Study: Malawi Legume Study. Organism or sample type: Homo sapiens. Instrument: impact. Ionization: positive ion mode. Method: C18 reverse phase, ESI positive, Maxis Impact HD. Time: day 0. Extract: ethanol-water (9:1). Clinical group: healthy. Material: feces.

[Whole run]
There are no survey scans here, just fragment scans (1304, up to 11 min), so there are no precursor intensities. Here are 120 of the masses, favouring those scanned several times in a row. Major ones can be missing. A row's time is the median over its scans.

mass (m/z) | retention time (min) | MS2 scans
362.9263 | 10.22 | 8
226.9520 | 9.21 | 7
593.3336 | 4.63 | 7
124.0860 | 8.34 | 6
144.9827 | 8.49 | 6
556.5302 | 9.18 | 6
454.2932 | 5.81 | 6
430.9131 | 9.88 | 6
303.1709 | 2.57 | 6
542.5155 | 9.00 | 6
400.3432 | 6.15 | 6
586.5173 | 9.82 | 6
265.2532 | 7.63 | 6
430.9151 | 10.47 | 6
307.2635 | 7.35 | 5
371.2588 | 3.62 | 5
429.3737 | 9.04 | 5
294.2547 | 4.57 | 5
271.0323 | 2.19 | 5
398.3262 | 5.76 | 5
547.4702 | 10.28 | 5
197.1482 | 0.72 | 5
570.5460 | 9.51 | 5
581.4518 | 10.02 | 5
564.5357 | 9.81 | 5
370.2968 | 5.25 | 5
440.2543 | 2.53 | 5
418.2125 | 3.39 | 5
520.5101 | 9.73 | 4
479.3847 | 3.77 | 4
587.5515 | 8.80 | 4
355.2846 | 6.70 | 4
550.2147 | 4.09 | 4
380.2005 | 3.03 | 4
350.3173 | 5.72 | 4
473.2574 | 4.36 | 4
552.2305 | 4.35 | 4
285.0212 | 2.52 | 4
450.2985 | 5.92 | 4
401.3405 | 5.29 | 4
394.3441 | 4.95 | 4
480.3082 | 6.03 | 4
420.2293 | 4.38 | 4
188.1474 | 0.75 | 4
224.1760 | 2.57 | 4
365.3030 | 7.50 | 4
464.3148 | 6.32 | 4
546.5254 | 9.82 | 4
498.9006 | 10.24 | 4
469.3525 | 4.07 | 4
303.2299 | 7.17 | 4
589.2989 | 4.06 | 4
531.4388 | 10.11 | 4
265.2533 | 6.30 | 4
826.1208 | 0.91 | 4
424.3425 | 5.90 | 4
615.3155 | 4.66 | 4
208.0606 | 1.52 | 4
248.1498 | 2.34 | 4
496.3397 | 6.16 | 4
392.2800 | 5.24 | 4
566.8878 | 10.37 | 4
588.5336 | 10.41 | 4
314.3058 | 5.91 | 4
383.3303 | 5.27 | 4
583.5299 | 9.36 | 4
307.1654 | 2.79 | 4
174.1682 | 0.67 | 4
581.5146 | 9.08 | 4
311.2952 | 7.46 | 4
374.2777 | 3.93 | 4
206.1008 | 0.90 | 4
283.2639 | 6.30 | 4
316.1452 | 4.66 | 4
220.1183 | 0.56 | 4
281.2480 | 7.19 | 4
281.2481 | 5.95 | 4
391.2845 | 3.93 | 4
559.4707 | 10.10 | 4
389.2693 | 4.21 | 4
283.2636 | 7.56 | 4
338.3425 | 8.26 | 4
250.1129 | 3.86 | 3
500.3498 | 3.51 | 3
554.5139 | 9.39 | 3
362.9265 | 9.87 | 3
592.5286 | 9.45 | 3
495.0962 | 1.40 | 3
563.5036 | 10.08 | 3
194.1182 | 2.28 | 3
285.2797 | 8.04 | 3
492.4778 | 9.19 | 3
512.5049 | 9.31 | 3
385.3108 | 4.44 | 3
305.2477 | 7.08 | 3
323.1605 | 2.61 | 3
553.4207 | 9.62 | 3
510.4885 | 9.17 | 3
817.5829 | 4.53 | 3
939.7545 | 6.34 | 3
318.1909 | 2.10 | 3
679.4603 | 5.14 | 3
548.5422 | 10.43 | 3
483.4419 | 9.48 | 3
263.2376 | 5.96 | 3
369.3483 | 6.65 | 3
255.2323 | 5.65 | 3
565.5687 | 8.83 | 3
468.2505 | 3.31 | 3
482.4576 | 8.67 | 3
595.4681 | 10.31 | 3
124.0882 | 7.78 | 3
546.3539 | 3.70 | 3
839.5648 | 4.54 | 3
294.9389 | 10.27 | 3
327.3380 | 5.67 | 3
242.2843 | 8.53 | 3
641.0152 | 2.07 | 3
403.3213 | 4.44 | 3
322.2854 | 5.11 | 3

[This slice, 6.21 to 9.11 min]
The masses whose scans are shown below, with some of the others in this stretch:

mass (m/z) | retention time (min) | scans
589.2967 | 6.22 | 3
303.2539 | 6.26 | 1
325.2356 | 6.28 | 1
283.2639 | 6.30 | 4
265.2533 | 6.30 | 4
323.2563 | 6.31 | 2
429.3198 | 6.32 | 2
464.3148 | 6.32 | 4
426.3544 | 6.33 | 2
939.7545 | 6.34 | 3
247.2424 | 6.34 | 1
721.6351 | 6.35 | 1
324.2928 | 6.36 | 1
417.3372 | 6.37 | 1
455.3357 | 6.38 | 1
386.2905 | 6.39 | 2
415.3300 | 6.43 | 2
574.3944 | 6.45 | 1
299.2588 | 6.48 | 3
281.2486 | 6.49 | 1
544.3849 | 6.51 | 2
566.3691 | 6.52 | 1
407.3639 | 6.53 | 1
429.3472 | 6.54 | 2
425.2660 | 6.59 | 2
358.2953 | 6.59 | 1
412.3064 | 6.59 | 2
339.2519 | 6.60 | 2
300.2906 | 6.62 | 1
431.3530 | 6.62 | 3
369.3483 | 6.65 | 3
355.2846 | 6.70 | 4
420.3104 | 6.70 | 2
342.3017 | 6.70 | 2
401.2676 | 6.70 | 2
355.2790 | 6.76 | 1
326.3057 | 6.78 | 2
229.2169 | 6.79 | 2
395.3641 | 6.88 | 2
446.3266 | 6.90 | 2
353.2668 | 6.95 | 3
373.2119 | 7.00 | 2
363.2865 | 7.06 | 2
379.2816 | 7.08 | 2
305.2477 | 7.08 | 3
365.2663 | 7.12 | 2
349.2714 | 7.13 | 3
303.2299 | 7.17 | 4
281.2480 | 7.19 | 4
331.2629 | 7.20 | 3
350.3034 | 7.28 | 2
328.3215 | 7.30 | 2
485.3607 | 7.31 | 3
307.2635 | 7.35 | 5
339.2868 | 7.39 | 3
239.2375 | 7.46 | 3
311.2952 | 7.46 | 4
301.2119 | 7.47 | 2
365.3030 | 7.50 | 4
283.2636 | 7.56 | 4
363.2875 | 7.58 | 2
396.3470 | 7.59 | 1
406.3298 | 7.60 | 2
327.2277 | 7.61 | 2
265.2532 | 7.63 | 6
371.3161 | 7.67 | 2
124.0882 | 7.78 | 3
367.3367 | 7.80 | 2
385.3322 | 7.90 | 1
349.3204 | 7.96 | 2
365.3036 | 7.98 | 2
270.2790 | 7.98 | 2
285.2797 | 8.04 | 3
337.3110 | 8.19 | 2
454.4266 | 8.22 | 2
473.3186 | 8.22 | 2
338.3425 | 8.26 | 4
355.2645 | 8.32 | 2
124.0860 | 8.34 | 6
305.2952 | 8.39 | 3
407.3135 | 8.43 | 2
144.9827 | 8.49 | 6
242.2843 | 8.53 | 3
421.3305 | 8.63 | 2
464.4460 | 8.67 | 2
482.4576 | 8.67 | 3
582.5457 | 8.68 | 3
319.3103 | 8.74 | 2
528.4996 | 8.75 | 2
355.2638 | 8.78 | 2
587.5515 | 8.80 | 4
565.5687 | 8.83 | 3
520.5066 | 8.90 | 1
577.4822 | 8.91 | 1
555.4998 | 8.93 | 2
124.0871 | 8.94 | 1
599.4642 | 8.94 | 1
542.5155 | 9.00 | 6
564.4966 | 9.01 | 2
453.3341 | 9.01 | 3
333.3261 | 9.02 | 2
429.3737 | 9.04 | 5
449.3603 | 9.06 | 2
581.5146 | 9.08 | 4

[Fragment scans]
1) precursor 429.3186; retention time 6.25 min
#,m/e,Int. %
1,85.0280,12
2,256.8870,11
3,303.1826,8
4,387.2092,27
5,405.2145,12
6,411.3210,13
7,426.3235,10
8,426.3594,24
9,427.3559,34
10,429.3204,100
Fragments with one fitting formula: 85.0280 C4H5O2+.

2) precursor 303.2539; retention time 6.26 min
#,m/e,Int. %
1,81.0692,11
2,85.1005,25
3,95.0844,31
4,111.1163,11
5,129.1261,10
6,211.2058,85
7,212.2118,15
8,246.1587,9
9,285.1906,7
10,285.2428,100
Tentatively the lipid MG 14:0 (C17H34O4, [M+H]+). This scan alone may not settle the call. Estimated probability 0.52.
Annotated peaks:
  81.0692 = C6H9+
  85.1005 = C6H13+
  111.1163 = C8H15+ (C9H20O4 lost)
  211.2058 = C14H27O+ (C3H8O3 lost)
  285.2428 = C17H33O3+ (H2O lost)

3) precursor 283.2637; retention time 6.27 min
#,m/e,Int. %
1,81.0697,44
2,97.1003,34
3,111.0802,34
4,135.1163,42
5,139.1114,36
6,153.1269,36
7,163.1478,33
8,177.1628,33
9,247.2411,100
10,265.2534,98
C18H35O2+; most likely C18H34O2 as [M+H]+. No structure assigned. Estimated probability 0.76. Likely class: Fatty Acyls.
Annotated peaks:
  81.0697 = C6H9+
  97.1003 = C7H13+ (C11H22O2 lost)
  111.0802 = C7H11O+ (C11H24O lost)
  135.1163 = C10H15+
  139.1114 = C9H15O+ (C9H20O lost)
  153.1269 = C10H17O+ (C8H18O lost)
  247.2411 = C18H31+ (2 H2O lost)
  265.2534 = C18H33O+ (H2O lost)

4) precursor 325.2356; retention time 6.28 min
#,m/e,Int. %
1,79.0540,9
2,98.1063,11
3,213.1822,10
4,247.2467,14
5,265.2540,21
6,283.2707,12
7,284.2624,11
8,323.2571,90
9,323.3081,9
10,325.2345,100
Appears at about the same time as scan 2, and together they fit one molecule, C17H34O4, as [M+H]+ there and [M+Na]+ here. The ion is then C17H34NaO4+.

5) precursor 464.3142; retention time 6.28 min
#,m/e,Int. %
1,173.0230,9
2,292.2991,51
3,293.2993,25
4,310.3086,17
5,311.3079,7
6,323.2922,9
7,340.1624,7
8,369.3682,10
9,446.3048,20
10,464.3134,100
Tentatively the lipid LPE O-18:2 (C23H46NO6P, [M+H]+).

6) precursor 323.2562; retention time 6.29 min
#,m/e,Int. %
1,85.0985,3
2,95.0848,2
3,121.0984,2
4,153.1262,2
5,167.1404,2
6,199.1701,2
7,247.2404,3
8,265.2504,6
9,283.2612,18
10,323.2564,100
Ion formula probably C18H36NaO3+.

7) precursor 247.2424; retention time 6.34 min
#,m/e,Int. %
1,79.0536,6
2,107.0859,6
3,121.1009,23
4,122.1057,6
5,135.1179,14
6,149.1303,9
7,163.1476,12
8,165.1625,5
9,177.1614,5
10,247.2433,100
Elutes with scan 3, and together they fit one molecule, C18H34O2, as [M+H]+ there and [M+H-2H2O]+ here. Going by this scan only: Fragments with one fitting formula: 163.1476 C12H19+, 121.1009 C9H13+, 107.0859 C8H11+, 79.0536 C6H7+.

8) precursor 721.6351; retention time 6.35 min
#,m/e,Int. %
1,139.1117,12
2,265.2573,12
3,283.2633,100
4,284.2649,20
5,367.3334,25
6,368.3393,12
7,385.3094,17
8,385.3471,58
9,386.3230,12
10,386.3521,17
Ion formula probably C45H85O6+. Estimated probability 0.84.
Annotated peaks:
  139.1117 = C9H15O+
  283.2633 = C18H35O2+
  385.3094 = C26H41O2+
  385.3471 = C27H45O+

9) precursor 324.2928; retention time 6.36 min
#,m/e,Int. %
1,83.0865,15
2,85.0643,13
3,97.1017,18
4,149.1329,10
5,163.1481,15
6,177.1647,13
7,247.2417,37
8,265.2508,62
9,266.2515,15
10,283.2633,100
Fragments with one fitting formula: 97.1017 C7H13+.

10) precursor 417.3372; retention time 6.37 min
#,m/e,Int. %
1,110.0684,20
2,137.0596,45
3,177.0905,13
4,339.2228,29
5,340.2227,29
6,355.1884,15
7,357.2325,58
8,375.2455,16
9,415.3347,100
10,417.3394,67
Unknown.

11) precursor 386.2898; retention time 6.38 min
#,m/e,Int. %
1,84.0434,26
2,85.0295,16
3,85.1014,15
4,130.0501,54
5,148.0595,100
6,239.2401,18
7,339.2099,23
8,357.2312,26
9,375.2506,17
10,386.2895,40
[M+H]+ of C21H39NO5; a weak lead is N-Palmitoyl glutamic acid, CCCCCCCCCCCCCCCC(=O)NC(CCC(=O)O)C(=O)O or something close to it. Estimated probability 0.58. Likely class: Carboxylic acids and derivatives.
Structure candidates for C21H39NO5 [M+H]+, most likely first:
  N-Palmitoyl glutamic acid, CCCCCCCCCCCCCCCC(=O)NC(CCC(=O)O)C(=O)O (0.45)
  none of these (0.55)
Annotated peaks:
  84.0434 = C4H6NO+
  85.1014 = C6H13+
  130.0501 = C5H8NO3+
  148.0595 = C5H10NO4+
  386.2895 = precursor

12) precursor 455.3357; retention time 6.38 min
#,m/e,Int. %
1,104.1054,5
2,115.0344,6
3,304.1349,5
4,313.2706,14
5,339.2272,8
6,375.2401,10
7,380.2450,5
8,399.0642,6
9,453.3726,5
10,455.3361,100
Ion formula probably C24H48NaO6+. This scan alone may not settle the call.

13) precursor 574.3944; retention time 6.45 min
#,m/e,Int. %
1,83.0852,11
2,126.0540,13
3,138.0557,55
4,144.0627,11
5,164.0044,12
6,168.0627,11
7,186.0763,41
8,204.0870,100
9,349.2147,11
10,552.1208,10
Ion formula probably C30H56NO9+. Estimated probability 0.55.
Structure candidates for C30H55NO9 [M+H]+, most likely first:
  CCCCCCCCC=CCCCCCCCC(=O)OCC(C)(O)COC1OC(CO)C(O)C(O)C1NC(C)=O (0.10)
  none of these (0.90)
Annotated peaks:
  83.0852 = C6H11+
  126.0540 = C6H8NO2+
  138.0557 = C7H8NO2+
  186.0763 = C8H12NO4+
  204.0870 = C8H14NO5+

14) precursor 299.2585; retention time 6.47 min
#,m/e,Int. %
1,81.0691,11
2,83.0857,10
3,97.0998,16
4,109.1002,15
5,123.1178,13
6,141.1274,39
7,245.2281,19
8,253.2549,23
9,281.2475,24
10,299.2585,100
Composition C18H35O3+; not identified further.

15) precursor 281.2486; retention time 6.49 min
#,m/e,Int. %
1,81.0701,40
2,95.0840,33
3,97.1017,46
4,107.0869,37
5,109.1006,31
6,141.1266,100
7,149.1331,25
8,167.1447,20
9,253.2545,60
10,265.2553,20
Composition C18H33O2+; not identified further. This scan alone may not settle the call.

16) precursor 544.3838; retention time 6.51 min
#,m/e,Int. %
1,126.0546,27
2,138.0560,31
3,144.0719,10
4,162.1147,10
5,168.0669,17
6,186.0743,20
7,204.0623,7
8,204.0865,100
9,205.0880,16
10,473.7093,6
C29H54NO8+; most likely C29H53NO8 as [M+H]+. No structure assigned. Estimated probability 0.73.
Structure candidates for C29H53NO8 [M+H]+, most likely first:
  CCCCCCCCCCCCCCCCCC(=O)OC1C(O)C(COC(=O)CC)OC(O)C1NC(C)=O (0.22)
  none of these (0.78)
Annotated peaks:
  126.0546 = C6H8NO2+
  204.0865 = C8H14NO5+

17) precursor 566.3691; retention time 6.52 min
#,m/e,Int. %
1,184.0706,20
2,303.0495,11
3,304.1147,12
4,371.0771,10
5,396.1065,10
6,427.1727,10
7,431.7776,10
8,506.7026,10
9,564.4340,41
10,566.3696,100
Appears at about the same time as scan 16, and together they fit one molecule, C29H53NO8, as [M+H]+ there and [M+Na]+ here. Going by this scan only: No confident match or formula.

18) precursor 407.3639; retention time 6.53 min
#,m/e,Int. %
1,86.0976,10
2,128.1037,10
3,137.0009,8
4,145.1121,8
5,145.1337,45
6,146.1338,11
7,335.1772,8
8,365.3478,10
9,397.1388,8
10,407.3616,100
Ion formula probably C25H47N2O2+.

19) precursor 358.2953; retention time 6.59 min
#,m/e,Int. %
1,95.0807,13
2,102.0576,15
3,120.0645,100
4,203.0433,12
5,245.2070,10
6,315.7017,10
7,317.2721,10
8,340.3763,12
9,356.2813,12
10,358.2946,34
Ion formula probably C20H40NO4+. Estimated probability 0.78. Likely class: Carboxylic acids and derivatives.
Annotated peaks:
  120.0645 = C4H10NO3+
  358.2946 = precursor

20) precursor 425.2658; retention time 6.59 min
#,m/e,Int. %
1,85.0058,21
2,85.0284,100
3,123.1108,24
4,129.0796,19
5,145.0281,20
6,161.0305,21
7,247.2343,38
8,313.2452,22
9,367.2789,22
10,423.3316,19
Ion formula probably C22H37N2O6+. This scan alone may not settle the call.

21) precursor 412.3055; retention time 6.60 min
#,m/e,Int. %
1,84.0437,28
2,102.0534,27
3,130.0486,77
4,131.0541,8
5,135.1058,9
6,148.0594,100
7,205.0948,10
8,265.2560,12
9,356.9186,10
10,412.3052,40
C23H42NO5+; most likely C23H41NO5 as [M+H]+. No structure assigned. Estimated probability 0.87. Likely class: Carboxylic acids and derivatives.
Annotated peaks:
  84.0437 = C4H6NO+
  148.0594 = C5H10NO4+
  412.3052 = precursor

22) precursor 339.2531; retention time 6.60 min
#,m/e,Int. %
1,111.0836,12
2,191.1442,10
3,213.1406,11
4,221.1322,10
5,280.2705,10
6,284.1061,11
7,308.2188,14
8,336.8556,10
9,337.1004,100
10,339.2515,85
Ion formula probably C20H35O4+. This scan alone may not settle the call. Much of the strong signal is not assigned to this ion.

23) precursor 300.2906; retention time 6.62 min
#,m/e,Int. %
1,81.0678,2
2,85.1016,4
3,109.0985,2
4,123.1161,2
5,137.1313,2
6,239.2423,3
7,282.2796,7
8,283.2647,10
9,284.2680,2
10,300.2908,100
Composition C18H38NO2+; not identified further.

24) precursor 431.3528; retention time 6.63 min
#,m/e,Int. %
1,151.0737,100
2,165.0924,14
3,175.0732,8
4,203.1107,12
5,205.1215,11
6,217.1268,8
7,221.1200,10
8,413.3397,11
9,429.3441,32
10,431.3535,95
Ion formula probably C28H47O3+. Much of the strong signal is not assigned to this ion.

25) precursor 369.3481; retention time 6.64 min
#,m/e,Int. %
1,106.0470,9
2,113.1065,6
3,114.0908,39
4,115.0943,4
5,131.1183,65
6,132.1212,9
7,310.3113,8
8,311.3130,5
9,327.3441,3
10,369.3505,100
Formula candidates: C22H45N2O2+ 0.55. The first would be C22H44N2O2 as [M+H]+. If C22H45N2O2+: assigned ions: 310.3113 C20H40NO+, 131.1183 C6H15N2O+, 114.0908 C6H12NO+, 113.1065 C6H13N2+.

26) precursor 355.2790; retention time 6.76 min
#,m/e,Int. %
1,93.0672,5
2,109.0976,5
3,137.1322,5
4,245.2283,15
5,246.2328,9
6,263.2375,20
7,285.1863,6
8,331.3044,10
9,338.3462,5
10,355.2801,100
Fragments with one fitting formula: 137.1322 C10H17+.

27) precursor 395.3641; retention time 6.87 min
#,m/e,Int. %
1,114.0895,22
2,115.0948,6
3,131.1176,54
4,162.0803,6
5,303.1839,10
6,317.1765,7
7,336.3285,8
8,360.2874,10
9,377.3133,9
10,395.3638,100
Ion formula probably C24H47N2O2+.

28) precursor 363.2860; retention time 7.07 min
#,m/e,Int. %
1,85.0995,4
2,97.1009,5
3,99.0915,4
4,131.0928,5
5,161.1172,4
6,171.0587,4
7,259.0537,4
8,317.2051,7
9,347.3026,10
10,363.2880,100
Fragments with one fitting formula: 161.1172 C8H17O3+, 99.0915 C5H11N2+, 97.1009 C7H13+.

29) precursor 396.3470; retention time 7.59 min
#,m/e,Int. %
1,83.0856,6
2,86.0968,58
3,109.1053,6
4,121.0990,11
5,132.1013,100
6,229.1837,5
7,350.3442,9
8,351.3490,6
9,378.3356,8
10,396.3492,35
Tentatively the lipid FA 18:1 amide of leucine (C24H45NO3, [M+H]+). This scan alone may not settle the call. Estimated probability 0.54.
Annotated peaks:
  83.0856 = C6H11+
  86.0968 = C5H12N+
  132.1013 = C6H14NO2+
  378.3356 = C24H44NO2+ (H2O lost)
  396.3492 = precursor

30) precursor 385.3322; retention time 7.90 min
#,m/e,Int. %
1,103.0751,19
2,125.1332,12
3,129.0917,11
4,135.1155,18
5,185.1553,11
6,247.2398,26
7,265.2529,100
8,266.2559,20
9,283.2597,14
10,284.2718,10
C23H45O4+; most likely C23H44O4 as [M+H]+. No structure assigned. Estimated probability 0.94. Likely class: Fatty Acyls.
Structure candidates for C23H44O4 [M+H]+, most likely first:
  9-pentanoyloxyoctadecanoic acid, CCCCCCCCCC(CCCCCCCC(=O)O)OC(=O)CCCC (0.20)
  12-pentanoyloxyoctadecanoic acid, CCCCCCC(CCCCCCCCCCC(=O)O)OC(=O)CCCC (0.08)
  12-(3-methylbutanoyloxy)octadecanoic acid, CCCCCCC(CCCCCCCCCCC(=O)O)OC(=O)CC(C)C (0.05)
  12-(oxan-2-yloxy)octadecanoic acid, CCCCCCC(CCCCCCCCCCC(=O)O)OC1CCCCO1 (0.04)
  none of these (0.63)
Annotated peaks:
  103.0751 = C5H11O2+
  125.1332 = C9H17+
  129.0917 = C7H13O2+
  265.2529 = C18H33O+ (C5H12O3 lost)

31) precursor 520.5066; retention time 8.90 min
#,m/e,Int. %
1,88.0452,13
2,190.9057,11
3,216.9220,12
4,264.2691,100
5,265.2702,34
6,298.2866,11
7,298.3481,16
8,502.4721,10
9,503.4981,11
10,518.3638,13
Lipid: Cer 18:1;O2/16:0 (C34H67NO3, [M+H-H2O]+).
Annotated peaks:
  264.2691 = C18H34N+
  502.4721 = C34H62O2+•

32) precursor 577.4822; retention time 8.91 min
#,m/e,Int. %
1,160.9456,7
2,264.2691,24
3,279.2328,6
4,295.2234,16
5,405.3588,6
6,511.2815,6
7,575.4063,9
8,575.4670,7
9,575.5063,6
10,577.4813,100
Ion formula probably C34H66NaO5+. This scan alone may not settle the call.

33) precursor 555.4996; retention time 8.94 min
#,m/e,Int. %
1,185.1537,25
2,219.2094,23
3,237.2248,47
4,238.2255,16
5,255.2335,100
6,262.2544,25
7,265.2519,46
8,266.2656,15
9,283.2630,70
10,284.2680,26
Ion formula probably C34H67O5+. This scan alone may not settle the call.

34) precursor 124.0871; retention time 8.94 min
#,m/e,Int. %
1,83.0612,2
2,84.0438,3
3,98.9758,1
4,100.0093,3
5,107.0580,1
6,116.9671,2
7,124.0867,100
Composition C6H10N3+; not identified further. This scan alone may not settle the call.

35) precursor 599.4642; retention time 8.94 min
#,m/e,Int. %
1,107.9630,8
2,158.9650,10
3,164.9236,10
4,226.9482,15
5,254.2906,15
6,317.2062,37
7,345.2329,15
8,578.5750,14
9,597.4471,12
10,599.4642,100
Ion formula probably C38H63O5+. This scan alone may not settle the call.

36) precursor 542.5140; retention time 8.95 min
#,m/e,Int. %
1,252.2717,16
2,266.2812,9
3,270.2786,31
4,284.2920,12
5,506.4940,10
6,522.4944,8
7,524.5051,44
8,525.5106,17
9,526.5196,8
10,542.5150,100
Likely the lipid Cer 33:0;O3 (C33H67NO4, [M+H]+). Estimated probability 0.74.
Annotated peaks:
  270.2786 = C17H36NO+
  506.4940 = C33H64NO2+ (2 H2O lost)
  524.5051 = C33H66NO3+ (H2O lost)
  542.5150 = precursor

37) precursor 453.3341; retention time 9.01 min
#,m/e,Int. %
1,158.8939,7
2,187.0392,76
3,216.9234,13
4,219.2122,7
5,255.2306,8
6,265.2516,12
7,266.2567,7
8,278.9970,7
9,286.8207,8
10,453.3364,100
Unknown.

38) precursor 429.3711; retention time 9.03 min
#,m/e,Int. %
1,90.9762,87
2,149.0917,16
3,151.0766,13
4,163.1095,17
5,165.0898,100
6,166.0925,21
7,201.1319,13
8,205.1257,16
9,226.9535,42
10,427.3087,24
Composition C29H49O2+; not identified further. This scan alone may not settle the call. Much of the strong signal is not assigned to this ion.

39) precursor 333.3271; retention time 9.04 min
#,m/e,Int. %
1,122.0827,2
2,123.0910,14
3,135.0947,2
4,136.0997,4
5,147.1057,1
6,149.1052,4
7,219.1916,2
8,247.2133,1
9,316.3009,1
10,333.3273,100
Composition C22H41N2+; not identified further. Estimated probability 0.97.
Annotated peaks:
  123.0910 = C7H11N2+
  136.0997 = C8H12N2+•
  316.3009 = C22H38N+ (NH3 lost)
  333.3273 = precursor

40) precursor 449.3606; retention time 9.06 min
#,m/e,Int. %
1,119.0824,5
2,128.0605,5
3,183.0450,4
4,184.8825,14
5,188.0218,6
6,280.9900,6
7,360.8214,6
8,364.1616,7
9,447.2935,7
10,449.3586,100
Ion formula probably C26H50NaO4+. This ion alone may not settle the call.

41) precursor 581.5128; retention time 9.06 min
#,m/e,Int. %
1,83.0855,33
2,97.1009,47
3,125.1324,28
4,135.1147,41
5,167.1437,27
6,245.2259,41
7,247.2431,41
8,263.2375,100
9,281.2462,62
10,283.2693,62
Composition C36H69O5+; not identified further. This scan alone may not settle the call.

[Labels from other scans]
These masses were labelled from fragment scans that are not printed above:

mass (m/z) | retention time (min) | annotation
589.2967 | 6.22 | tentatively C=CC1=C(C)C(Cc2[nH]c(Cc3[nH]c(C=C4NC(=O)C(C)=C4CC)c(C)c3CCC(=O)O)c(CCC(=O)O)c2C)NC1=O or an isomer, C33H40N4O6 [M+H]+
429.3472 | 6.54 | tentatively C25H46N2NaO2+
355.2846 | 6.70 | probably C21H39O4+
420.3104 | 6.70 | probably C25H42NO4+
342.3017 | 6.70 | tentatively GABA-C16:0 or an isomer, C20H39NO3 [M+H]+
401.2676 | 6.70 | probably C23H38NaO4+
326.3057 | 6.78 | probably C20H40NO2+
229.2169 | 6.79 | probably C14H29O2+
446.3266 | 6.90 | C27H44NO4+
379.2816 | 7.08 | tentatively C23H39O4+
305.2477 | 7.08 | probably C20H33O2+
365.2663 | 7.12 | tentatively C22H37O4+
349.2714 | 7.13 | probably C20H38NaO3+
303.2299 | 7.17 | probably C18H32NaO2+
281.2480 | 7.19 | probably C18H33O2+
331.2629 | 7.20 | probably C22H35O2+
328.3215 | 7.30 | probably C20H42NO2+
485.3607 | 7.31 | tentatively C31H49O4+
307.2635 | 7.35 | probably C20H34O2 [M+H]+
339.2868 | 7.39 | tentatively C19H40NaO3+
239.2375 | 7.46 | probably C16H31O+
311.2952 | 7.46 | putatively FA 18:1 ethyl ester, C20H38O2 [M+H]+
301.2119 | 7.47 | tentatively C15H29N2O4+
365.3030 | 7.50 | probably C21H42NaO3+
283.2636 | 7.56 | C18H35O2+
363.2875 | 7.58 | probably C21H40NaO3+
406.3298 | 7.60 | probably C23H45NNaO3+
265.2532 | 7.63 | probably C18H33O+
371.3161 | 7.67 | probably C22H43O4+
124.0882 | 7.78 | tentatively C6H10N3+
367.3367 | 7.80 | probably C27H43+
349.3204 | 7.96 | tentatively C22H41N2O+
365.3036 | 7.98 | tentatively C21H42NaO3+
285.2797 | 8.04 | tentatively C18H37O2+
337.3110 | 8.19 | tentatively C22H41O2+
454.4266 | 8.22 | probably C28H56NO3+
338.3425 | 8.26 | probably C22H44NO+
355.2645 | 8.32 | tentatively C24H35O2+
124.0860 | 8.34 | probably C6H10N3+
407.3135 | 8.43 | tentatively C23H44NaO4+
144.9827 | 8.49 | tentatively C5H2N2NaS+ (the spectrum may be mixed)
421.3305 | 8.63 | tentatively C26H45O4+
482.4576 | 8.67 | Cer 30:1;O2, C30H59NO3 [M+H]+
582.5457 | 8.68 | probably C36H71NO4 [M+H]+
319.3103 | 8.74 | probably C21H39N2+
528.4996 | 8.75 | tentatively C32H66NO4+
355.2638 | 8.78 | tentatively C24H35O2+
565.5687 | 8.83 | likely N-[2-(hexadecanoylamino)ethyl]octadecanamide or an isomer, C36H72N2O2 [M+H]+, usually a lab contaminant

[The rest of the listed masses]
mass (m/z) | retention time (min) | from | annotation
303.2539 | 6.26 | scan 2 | tentatively MG 14:0, C17H34O4 [M+H]+
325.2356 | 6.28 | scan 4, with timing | probably [M+Na]+ of the molecule that gives 303.2539 (tentatively MG 14:0)
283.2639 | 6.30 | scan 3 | probably C18H34O2 [M+H]+
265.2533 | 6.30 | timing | probably [M+H-H2O]+ of the molecule that gives 283.2639 (C18H34O2)
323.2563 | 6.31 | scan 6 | tentatively C18H36NaO3+
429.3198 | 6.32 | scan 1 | unlabelled
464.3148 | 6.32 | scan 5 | tentatively LPE O-18:2, C23H46NO6P [M+H]+
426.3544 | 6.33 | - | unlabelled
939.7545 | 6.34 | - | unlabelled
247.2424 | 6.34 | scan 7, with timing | probably [M+H-2H2O]+ of the molecule that gives 283.2639 (C18H34O2)
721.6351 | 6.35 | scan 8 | tentatively C45H85O6+
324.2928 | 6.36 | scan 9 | unlabelled
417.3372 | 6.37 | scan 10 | unlabelled
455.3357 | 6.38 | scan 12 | tentatively C24H48NaO6+
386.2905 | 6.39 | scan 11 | tentatively N-Palmitoyl glutamic acid or an isomer, C21H39NO5 [M+H]+
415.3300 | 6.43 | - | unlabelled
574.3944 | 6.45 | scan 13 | tentatively C30H56NO9+
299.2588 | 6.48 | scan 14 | probably C18H35O3+
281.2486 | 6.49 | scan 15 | probably C18H33O2+
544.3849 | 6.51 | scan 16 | probably C29H53NO8 [M+H]+
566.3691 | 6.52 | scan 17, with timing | probably [M+Na]+ of the molecule that gives 544.3849 (C29H53NO8)
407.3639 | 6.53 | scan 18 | tentatively C25H47N2O2+
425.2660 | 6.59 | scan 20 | tentatively C22H37N2O6+
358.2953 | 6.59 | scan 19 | tentatively C20H40NO4+
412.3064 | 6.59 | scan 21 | probably C23H41NO5 [M+H]+
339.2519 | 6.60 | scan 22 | tentatively C20H35O4+ (the spectrum may be mixed)
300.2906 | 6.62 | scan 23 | probably C18H38NO2+
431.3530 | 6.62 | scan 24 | tentatively C28H47O3+ (the spectrum may be mixed)
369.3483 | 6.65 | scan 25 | unlabelled
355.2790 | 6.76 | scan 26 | unlabelled
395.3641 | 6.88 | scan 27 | tentatively C24H47N2O2+
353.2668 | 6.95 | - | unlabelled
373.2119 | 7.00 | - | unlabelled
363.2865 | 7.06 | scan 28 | unlabelled
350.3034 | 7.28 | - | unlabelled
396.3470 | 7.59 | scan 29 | tentatively FA 18:1 amide of leucine, C24H45NO3 [M+H]+
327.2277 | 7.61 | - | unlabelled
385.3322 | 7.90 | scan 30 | probably C23H44O4 [M+H]+
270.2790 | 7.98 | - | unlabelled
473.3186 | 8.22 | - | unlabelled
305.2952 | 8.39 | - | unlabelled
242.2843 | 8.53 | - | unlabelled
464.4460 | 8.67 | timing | probably [M+H-H2O]+ of the molecule that gives 482.4576 (Cer 30:1;O2)
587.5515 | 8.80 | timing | probably [M+Na]+ of the molecule that gives 565.5687 (likely N-[2-(hexadecanoylamino)ethyl]octadecanamide or an isomer), usually a lab contaminant
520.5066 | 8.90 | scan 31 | Cer 18:1;O2/16:0, C34H67NO3 [M+H-H2O]+
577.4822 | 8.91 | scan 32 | tentatively C34H66NaO5+
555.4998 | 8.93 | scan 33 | tentatively C34H67O5+
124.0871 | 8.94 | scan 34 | probably C6H10N3+
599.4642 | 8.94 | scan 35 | tentatively C38H63O5+
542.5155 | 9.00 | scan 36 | likely Cer 33:0;O3, C33H67NO4 [M+H]+
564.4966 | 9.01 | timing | probably [M+Na]+ of the molecule that gives 542.5155 (likely Cer 33:0;O3)
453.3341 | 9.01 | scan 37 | unlabelled
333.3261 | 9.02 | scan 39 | C22H41N2+
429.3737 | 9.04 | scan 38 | probably C29H49O2+ (the spectrum may be mixed)
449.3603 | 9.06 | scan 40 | tentatively C26H50NaO4+
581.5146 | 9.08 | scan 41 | probably C36H69O5+

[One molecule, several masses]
- At 6.26 min, 2 masses probably come from one molecule, tentatively MG 14:0 (C17H34O4): 303.2539 [M+H]+ and 325.2356 [M+Na]+.
- At 6.30 min, 3 masses probably come from one molecule, C18H34O2: 283.2639 [M+H]+, 265.2533 [M+H-H2O]+ and 247.2424 [M+H-2H2O]+.
- At 6.51 min, 2 masses probably come from one molecule, C29H53NO8: 544.3849 [M+H]+ and 566.3691 [M+Na]+.
- At 8.67 min, 2 masses probably come from one molecule, Cer 30:1;O2 (C30H59NO3): 482.4576 [M+H]+ and 464.4460 [M+H-H2O]+.
- At 8.83 min, 2 masses probably come from one molecule, likely N-[2-(hexadecanoylamino)ethyl]octadecanamide or an isomer (C36H72N2O2), usually a lab contaminant: 565.5687 [M+H]+ and 587.5515 [M+Na]+.
- At 9.00 min, 2 masses probably come from one molecule, likely Cer 33:0;O3 (C33H67NO4): 542.5155 [M+H]+ and 564.4966 [M+Na]+.